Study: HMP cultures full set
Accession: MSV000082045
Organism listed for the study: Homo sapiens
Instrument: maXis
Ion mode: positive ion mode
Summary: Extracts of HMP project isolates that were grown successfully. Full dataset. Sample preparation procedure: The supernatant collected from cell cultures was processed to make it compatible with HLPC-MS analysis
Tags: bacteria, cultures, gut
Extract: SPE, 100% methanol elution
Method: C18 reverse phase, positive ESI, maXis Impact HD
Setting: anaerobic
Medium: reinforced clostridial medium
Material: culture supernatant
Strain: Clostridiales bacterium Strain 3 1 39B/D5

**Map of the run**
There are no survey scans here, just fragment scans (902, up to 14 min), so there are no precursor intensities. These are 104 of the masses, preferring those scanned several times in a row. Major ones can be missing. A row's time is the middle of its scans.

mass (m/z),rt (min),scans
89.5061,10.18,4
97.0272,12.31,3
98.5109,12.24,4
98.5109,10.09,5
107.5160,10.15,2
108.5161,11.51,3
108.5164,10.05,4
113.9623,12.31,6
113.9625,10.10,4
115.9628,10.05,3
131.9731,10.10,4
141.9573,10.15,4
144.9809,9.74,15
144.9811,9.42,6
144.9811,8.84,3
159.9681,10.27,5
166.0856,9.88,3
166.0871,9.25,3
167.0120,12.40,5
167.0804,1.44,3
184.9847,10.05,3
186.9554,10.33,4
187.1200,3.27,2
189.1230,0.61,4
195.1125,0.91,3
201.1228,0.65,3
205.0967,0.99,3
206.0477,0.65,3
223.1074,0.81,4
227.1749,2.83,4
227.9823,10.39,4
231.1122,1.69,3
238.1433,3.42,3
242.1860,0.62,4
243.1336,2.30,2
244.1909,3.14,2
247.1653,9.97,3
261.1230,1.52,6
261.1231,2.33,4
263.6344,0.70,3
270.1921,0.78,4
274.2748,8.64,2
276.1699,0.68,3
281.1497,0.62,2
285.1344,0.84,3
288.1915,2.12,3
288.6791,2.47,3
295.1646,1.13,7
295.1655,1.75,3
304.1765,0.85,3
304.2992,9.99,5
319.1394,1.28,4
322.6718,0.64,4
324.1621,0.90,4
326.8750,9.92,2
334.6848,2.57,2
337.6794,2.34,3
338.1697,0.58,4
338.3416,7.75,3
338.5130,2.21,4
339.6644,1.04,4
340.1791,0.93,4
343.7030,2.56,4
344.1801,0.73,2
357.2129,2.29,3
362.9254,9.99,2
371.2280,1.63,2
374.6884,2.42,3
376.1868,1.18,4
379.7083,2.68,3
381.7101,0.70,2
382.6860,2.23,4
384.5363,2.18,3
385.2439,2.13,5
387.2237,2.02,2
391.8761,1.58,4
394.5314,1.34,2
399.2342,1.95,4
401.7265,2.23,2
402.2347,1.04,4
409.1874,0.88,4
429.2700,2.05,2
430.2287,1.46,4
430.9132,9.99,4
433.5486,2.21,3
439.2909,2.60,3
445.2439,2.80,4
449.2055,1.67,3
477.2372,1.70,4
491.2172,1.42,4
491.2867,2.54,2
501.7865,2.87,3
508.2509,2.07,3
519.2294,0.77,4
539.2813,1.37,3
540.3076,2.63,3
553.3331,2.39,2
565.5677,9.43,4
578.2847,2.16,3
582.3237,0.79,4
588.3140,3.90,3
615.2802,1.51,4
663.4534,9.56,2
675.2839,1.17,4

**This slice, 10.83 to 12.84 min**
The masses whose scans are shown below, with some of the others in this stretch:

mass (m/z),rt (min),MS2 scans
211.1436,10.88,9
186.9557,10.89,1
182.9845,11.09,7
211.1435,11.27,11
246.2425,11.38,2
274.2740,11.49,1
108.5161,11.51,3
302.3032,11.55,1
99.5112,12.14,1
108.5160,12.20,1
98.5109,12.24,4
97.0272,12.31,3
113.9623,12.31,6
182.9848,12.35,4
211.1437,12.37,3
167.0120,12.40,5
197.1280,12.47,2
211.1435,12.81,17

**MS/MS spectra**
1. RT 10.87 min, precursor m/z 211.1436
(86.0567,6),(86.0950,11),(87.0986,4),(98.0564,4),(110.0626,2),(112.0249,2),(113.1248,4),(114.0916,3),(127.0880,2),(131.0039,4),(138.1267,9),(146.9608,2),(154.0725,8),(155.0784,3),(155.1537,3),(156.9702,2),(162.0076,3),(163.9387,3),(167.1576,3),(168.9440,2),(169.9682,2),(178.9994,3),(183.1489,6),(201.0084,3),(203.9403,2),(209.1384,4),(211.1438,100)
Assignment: [M+H]+ of C11H18N2O2; a weak lead is Cyclo(proline-leucine), CC(C)CC1NC(=O)C2CCCN2C1=O or something close to it.

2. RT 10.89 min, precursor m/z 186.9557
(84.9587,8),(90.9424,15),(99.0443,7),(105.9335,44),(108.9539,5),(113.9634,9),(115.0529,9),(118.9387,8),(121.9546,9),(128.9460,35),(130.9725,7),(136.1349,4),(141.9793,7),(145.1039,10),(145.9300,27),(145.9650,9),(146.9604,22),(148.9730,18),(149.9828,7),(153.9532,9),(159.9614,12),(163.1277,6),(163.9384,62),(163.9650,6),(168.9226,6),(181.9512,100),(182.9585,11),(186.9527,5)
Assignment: Likely inorganic or metal-containing ion. (p = 0.80)

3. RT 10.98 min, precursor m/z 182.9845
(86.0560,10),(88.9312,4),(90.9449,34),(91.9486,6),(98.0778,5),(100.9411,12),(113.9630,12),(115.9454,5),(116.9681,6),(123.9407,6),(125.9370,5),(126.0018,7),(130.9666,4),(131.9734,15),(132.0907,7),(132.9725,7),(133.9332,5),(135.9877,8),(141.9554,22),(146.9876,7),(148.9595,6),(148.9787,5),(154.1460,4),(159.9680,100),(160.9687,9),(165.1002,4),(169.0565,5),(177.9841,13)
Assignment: Likely inorganic or metal-containing ion. (p = 0.80)

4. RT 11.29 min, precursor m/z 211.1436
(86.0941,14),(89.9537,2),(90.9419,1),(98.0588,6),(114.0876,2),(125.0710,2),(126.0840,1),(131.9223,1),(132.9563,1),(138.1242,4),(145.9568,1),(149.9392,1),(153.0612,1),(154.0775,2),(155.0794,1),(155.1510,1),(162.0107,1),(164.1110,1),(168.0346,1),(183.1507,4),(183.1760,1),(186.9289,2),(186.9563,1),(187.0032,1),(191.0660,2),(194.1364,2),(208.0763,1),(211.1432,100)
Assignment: Composition C11H19N2O2+; not identified further.

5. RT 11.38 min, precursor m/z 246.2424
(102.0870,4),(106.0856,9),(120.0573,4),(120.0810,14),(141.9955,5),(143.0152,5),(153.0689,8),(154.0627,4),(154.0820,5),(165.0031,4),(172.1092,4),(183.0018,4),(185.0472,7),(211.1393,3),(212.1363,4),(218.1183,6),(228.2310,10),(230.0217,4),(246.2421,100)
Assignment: Composition C14H32NO2+; not identified further.

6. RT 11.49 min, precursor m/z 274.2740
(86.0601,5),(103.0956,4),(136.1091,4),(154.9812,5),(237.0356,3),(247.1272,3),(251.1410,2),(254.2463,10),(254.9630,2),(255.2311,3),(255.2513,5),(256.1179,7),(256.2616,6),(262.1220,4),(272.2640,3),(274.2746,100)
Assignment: Tentative composition C16H36NO2+.

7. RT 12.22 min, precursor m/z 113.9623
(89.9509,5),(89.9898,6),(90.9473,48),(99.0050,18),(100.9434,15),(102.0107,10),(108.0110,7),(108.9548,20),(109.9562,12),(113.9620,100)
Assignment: Likely inorganic or metal-containing ion. (p = 0.80)

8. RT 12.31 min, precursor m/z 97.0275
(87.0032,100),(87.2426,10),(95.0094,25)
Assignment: Tentative composition C5H5O2+. This scan alone may not settle the call.

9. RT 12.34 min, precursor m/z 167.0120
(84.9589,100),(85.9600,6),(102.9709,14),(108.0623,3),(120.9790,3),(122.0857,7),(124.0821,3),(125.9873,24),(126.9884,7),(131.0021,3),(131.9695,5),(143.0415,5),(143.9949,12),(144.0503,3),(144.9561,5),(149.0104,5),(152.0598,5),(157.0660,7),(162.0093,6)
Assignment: Likely inorganic or metal-containing ion. (p = 0.80)

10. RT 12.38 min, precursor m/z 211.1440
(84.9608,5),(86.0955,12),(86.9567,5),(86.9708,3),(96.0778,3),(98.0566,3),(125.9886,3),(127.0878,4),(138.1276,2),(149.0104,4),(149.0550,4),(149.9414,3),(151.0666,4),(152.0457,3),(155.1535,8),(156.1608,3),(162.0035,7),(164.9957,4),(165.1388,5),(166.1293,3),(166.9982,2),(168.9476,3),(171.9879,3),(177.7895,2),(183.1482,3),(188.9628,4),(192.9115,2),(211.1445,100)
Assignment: Composition C11H19N2O2+; not identified further.

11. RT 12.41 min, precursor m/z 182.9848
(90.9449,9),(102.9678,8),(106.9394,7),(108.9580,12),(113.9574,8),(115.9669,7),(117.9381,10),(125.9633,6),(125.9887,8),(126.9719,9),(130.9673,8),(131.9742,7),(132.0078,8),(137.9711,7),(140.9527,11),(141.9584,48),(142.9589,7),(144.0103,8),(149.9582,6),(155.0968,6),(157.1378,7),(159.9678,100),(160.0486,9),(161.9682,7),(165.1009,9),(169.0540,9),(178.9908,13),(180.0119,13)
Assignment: Likely inorganic or metal-containing ion. This scan alone may not settle the call. (p = 0.75)

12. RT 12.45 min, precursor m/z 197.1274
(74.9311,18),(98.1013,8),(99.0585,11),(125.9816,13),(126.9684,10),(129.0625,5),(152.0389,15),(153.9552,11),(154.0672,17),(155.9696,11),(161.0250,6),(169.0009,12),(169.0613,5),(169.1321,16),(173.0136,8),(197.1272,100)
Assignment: Tentative composition C10H17N2O2+. This scan alone may not settle the call.

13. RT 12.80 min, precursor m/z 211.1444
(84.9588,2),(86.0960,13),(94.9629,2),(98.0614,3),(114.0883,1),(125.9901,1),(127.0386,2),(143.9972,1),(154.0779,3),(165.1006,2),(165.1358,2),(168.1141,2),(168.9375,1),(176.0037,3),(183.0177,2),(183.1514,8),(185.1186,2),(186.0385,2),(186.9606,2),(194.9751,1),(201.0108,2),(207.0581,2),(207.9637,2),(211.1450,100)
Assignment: Composition C11H19N2O2+; not identified further.

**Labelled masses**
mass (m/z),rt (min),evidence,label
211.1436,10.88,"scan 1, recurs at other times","tentatively Cyclo(proline-leucine) or an isomer, C11H18N2O2 [M+H]+ (perhaps background, or a peak's tail)"
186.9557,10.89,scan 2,probably an inorganic or metal-containing ion
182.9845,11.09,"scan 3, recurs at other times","probably an inorganic or metal-containing ion (perhaps background, or a peak's tail)"
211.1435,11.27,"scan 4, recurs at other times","probably C11H19N2O2+ (perhaps background, or a peak's tail)"
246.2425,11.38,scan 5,probably C14H32NO2+
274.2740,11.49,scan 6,tentatively C16H36NO2+
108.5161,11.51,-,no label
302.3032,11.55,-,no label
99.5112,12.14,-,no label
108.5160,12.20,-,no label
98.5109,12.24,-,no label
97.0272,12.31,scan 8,tentatively C5H5O2+
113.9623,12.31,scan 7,probably an inorganic or metal-containing ion
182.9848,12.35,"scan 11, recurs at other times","probably an inorganic or metal-containing ion (perhaps background, or a peak's tail)"
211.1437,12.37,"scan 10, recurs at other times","probably C11H19N2O2+ (perhaps background, or a peak's tail)"
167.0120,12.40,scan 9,probably an inorganic or metal-containing ion
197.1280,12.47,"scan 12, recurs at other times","tentatively C10H17N2O2+ (perhaps background, or a peak's tail)"
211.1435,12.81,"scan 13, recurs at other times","probably C11H19N2O2+ (perhaps background, or a peak's tail)"